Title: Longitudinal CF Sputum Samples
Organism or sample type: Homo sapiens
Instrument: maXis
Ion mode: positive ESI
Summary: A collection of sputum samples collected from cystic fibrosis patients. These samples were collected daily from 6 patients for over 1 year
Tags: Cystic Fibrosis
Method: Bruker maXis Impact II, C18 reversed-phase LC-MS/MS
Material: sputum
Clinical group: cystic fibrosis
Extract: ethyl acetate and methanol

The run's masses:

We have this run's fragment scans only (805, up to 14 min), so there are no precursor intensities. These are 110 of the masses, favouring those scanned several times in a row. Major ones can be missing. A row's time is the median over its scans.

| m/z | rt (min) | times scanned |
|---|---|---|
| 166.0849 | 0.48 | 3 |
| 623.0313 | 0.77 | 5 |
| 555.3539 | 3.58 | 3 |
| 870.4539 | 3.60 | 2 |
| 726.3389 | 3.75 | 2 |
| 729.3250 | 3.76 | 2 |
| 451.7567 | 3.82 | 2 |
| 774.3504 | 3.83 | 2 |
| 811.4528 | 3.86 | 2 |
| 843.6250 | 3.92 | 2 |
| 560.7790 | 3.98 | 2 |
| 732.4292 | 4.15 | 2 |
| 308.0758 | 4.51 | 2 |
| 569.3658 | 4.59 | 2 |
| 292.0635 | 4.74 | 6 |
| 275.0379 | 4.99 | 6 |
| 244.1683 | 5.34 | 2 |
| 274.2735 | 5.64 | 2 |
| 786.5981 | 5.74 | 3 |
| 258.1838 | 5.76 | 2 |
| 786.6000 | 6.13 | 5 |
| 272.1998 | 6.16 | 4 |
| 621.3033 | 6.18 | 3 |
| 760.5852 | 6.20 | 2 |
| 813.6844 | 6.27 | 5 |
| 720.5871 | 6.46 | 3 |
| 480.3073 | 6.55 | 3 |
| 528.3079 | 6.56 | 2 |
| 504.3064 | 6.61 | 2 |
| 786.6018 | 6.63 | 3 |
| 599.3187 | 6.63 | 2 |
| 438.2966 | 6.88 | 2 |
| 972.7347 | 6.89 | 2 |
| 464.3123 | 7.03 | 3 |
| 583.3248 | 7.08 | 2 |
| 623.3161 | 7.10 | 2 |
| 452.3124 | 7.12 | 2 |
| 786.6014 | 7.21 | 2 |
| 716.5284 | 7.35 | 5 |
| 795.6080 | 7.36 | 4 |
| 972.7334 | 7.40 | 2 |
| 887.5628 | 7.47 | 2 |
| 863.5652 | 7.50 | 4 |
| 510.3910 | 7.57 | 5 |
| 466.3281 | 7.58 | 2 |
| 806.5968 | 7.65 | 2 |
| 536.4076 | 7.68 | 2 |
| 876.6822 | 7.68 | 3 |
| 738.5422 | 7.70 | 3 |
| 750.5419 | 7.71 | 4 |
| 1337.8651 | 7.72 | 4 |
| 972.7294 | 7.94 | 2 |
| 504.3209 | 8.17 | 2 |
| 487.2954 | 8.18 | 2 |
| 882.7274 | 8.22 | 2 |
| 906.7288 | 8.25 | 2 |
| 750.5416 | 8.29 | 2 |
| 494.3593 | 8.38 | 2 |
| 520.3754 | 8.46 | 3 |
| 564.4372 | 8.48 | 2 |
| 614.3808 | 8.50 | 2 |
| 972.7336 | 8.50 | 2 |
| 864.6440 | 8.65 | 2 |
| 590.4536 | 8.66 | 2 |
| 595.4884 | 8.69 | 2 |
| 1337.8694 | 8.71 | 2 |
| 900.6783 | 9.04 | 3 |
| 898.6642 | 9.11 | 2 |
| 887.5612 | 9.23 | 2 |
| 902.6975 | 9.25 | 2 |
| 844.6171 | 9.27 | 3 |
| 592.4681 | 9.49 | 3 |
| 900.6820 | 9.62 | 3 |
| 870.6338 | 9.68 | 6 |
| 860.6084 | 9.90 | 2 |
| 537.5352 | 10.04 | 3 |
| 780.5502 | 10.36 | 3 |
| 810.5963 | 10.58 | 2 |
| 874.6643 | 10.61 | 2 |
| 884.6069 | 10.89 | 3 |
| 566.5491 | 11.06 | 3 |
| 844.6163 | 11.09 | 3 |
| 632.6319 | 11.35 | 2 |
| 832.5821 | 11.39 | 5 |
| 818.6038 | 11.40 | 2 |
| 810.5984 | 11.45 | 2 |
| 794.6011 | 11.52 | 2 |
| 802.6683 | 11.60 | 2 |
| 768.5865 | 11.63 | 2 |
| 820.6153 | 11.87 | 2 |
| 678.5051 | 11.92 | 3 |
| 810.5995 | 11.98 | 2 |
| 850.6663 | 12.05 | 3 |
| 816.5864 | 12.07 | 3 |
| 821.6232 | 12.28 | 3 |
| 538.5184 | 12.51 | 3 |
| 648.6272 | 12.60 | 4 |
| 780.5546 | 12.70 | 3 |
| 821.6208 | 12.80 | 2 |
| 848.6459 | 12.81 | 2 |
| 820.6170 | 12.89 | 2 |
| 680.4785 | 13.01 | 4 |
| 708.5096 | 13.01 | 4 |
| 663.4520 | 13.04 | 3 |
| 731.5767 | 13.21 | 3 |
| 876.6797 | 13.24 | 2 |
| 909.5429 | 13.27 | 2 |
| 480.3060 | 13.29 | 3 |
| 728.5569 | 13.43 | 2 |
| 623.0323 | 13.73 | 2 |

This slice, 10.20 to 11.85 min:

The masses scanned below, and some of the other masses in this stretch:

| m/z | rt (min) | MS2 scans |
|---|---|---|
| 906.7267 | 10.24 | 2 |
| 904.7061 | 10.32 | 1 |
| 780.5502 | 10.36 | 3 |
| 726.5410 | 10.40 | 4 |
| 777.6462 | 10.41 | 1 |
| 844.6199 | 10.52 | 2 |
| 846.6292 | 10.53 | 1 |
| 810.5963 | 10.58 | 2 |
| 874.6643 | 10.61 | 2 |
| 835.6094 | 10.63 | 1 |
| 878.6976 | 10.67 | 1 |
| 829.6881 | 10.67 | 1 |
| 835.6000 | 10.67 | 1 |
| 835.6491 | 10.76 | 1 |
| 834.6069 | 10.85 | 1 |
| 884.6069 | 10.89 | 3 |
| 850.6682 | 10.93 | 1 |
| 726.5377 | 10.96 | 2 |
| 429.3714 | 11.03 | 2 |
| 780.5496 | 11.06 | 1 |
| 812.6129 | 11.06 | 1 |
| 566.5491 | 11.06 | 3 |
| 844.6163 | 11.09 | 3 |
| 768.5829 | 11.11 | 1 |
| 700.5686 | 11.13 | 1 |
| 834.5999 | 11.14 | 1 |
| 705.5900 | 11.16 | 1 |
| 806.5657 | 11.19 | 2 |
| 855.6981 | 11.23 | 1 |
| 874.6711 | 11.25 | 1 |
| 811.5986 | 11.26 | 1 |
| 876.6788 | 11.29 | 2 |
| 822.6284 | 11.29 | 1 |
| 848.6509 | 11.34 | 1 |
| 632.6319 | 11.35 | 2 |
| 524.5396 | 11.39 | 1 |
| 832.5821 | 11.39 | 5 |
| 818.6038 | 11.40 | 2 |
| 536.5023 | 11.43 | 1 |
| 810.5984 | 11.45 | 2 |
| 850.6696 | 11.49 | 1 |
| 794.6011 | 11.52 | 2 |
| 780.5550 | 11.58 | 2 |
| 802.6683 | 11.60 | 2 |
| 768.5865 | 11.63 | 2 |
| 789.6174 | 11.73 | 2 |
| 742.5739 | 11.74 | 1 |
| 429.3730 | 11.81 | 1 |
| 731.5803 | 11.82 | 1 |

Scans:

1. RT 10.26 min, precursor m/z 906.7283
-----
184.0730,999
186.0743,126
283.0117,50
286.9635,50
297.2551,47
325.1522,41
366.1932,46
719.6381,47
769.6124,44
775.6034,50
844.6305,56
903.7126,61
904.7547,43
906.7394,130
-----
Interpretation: Assigned product ions: 297.2551 C22H33+, 186.0743 C8H12NO4+. Likely the lipid PC O-46:5 (C54H100NO7P, [M+H]+).

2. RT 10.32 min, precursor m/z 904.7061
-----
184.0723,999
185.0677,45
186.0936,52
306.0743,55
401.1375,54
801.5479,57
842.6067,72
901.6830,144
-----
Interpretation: A weak lead: PC O-46:7, C54H96NO7P, [M+H]+. The selected precursor is its M+2 isotope peak.

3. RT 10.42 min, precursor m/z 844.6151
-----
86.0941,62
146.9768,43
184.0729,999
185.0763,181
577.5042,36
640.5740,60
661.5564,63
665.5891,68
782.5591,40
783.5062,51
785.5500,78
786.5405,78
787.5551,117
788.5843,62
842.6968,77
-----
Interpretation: Fragments: 788.5843 C45H84NNaO6P+, 787.5551 C45H81NaO7P+. Ion formula probably C48H88NNaO7P+.

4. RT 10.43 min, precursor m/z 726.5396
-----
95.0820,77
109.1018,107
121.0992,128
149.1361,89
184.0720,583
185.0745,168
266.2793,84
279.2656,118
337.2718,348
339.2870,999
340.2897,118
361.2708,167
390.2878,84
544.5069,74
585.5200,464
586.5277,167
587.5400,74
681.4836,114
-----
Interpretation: Losses from the precursor: C2H8NO4P to 585.5200. Fragment formulas: 586.5277 C35H73NO3P+, 585.5200 C39H69O3+, 361.2708 C23H37O3+, 339.2870 C21H39O3+, 337.2718 C21H37O3+, 279.2656 C19H35O+. Ion formula probably C41H77NO7P+. Likely class: Glycerophospholipids.

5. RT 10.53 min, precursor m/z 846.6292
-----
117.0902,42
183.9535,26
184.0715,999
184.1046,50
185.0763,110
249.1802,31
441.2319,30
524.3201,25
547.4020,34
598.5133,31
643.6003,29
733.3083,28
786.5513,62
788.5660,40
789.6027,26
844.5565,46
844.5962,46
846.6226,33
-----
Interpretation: C50H89NO7P+; most likely C50H88NO7P as [M+H]+. No structure assigned. A better scan would help confirm this.

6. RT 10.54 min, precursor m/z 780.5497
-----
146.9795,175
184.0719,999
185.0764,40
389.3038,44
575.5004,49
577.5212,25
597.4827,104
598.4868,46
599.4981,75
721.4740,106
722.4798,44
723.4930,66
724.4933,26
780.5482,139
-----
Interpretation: Losses from the precursor: C3H9N to 721.4740. Assigned product ions: 721.4740 C39H71NaO8P+, 389.3038 C25H41O3+. Ion formula probably C42H80NNaO8P+. Likely class: Glycerophospholipids.

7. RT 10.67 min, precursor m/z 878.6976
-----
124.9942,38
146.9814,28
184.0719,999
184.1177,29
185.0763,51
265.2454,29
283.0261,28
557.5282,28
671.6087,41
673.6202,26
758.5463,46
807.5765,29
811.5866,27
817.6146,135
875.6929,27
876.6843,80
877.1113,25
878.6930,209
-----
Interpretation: C52H97NO7P+; most likely C52H96NO7P as [M+H]+. No structure assigned. Likely class: Glycerophospholipids. A better scan would help confirm this.

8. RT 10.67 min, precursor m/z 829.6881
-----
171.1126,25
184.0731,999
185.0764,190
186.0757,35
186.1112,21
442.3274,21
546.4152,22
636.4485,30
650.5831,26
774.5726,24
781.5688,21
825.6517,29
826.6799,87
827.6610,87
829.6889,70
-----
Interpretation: A weak lead: PC O-40:2, C48H94NO7P, [M+H]+. The selected precursor is its M+1 isotope peak.

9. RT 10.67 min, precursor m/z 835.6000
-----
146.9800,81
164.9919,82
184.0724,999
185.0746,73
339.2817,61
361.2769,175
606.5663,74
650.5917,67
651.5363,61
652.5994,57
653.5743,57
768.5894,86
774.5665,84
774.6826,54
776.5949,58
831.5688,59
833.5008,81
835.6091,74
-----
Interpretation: Likely the lipid PC 40:6 (C48H84NO8P, [M+H]+). The selected precursor is its M+1 isotope peak.

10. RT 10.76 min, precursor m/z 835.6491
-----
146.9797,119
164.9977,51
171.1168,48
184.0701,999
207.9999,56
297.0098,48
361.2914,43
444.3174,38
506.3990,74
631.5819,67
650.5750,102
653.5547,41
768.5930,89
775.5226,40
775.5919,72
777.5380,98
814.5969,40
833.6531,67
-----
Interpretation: Fragments: 775.5919 C42H84N2O8P+, 631.5819 C38H79O6+, 207.9999 C5H7NO6P+. Ion formula probably C45H92N2O9P+.

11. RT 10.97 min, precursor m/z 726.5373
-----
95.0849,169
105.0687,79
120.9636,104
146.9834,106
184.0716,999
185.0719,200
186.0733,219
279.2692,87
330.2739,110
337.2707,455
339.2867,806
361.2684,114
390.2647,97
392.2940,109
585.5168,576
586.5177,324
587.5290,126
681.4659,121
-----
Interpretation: Losses from the precursor: C2H8NO4P to 585.5168. Ion formula probably C41H77NO7P+. A better scan would help confirm this.

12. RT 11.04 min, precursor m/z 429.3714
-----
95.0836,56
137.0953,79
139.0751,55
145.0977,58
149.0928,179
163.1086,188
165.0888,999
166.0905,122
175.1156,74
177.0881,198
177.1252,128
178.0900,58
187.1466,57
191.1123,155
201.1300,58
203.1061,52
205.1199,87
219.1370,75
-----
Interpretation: Fragment formulas: 219.1370 C14H19O2+, 187.1466 C14H19+, 139.0751 C8H11O2+, 137.0953 C9H13O+. Ion formula C29H49O2+; adduct and structure open. Some main peaks are unassigned, so the spectrum may be mixed.

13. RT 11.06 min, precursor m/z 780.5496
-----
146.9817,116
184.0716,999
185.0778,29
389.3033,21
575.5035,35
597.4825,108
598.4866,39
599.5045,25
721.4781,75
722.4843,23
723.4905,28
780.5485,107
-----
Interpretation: Ion formula probably C42H80NNaO8P+. Likely class: Glycerophospholipids.

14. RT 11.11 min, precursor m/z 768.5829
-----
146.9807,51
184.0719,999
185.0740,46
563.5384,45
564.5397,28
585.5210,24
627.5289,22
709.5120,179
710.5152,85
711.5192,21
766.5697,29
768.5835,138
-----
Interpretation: Ion formula probably C44H83NO7P+. A better scan would help confirm this.

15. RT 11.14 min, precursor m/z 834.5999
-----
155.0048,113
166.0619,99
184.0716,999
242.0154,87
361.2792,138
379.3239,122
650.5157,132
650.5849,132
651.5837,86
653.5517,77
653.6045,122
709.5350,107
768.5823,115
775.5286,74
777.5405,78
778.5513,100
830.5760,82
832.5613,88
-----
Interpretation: Peaks explained: 768.5823 C44H83NO7P+, 653.6045 C41H81O5+, 650.5849 C44H76NO2+. Likely the lipid PC 40:6 (C48H84NO8P, [M+H]+).

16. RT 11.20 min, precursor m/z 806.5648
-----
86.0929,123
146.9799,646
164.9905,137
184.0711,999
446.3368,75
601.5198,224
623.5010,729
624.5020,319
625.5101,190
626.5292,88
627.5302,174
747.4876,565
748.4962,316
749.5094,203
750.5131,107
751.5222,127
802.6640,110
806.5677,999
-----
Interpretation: Losses from the precursor: C3H9N to 747.4876. C46H81NO8P+; most likely C46H80NO8P as [M+H]+. No structure assigned. Likely class: Glycerophospholipids. A better scan would help confirm this.

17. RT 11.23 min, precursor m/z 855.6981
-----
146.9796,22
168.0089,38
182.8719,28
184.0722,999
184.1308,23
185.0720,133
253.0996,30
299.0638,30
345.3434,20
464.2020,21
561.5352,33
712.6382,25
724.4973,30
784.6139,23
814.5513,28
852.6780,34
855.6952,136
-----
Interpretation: A weak lead: PC O-42:3, C50H96NO7P, [M+H]+. The selected precursor is its M+1 isotope peak.

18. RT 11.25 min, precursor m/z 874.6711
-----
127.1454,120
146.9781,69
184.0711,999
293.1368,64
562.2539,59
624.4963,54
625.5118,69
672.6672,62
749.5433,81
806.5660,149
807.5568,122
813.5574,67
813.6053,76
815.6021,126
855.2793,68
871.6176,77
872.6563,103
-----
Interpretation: Ion formula probably C52H93NO7P+. A better scan would help confirm this.

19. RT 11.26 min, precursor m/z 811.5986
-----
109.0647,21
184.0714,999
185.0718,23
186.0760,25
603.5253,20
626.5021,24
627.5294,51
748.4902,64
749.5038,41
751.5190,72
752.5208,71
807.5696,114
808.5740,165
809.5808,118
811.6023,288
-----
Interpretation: Likely the lipid PC 38:4 (C46H84NO8P, [M+H]+). The selected precursor is its M+1 isotope peak.

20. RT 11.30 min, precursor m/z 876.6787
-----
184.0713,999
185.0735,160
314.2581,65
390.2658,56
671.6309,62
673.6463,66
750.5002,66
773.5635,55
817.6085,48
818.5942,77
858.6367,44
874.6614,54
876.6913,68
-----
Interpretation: Peaks explained: 817.6085 C49H86O7P+, 673.6463 C45H85O3+, 671.6309 C45H83O3+. C52H95NO7P+; most likely C52H94NO7P as [M+H]+. No structure assigned.

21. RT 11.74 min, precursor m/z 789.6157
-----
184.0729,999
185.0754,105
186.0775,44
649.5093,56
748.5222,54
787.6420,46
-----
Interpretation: Likely the lipid PC 36:1 (C44H86NO8P, [M+H]+). The selected precursor is its M+1 isotope peak.

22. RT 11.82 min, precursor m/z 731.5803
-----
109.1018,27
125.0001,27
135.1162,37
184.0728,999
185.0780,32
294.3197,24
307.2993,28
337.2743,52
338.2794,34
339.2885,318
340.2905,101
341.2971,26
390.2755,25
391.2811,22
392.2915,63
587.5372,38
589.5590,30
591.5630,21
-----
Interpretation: Ion formula probably C41H81NO7P+. The selected precursor is its M+1 isotope peak.

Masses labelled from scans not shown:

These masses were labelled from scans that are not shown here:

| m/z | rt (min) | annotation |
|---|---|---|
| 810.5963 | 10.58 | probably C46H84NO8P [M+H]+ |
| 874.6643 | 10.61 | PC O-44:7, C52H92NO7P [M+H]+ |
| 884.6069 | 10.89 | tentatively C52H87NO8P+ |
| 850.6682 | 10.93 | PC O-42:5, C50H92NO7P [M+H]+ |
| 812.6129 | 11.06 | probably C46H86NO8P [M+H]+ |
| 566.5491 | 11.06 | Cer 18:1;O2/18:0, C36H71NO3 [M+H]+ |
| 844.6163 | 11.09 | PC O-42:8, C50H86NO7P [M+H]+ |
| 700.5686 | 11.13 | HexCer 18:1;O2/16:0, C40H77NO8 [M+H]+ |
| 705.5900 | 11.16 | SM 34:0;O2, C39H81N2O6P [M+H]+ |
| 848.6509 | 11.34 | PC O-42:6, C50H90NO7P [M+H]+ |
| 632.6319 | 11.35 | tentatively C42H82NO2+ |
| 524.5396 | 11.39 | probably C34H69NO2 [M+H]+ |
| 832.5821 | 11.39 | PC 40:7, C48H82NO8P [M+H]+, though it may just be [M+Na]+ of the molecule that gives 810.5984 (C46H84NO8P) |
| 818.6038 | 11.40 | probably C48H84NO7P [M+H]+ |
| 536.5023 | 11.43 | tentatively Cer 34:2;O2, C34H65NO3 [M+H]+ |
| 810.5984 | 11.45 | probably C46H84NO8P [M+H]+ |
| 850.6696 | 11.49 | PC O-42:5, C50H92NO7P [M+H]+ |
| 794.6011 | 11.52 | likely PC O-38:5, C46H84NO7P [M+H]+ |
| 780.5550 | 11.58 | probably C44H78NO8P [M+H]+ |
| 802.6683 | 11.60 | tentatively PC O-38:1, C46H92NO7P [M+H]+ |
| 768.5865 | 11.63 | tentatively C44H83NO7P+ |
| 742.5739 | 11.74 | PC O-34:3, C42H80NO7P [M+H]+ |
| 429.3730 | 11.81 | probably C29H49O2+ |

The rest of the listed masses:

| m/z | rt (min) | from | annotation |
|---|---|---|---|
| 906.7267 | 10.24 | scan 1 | likely PC O-46:5, C54H100NO7P [M+H]+ |
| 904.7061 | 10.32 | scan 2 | perhaps an isotope peak of C54H97NO7P+ |
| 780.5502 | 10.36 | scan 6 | tentatively C42H80NNaO8P+ |
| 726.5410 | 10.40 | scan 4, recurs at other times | tentatively C41H77NO7P+ (perhaps background, or a peak's tail) |
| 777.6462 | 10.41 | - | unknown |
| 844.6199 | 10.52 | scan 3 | tentatively C48H88NNaO7P+ |
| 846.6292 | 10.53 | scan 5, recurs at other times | probably C50H88NO7P [M+H]+ (perhaps background, or a peak's tail) |
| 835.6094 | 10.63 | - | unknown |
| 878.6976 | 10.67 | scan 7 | probably C52H96NO7P [M+H]+ |
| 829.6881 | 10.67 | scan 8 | perhaps an isotope peak of C48H95NO7P+ |
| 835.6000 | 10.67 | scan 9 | perhaps an isotope peak of C48H85NO8P+ |
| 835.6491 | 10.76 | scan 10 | tentatively C45H92N2O9P+ |
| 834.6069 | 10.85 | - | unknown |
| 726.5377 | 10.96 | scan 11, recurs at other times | tentatively C41H77NO7P+ (perhaps background, or a peak's tail) |
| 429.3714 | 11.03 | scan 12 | probably C29H49O2+ (the spectrum may be mixed) |
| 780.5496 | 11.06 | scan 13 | tentatively C42H80NNaO8P+ |
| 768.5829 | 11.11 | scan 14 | tentatively C44H83NO7P+ |
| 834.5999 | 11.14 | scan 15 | likely PC 40:6, C48H84NO8P [M+H]+ |
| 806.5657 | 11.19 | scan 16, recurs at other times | probably C46H80NO8P [M+H]+ (perhaps background, or a peak's tail) |
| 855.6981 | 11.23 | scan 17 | perhaps an isotope peak of C50H97NO7P+ |
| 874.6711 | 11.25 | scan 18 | tentatively C52H93NO7P+ |
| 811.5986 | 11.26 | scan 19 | perhaps an isotope peak of C46H85NO8P+ |
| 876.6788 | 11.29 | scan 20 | probably C52H94NO7P [M+H]+ |
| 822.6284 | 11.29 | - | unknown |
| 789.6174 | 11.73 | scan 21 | perhaps an isotope peak of C44H87NO8P+ |
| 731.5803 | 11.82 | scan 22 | perhaps an isotope peak of C41H81NO7P+ |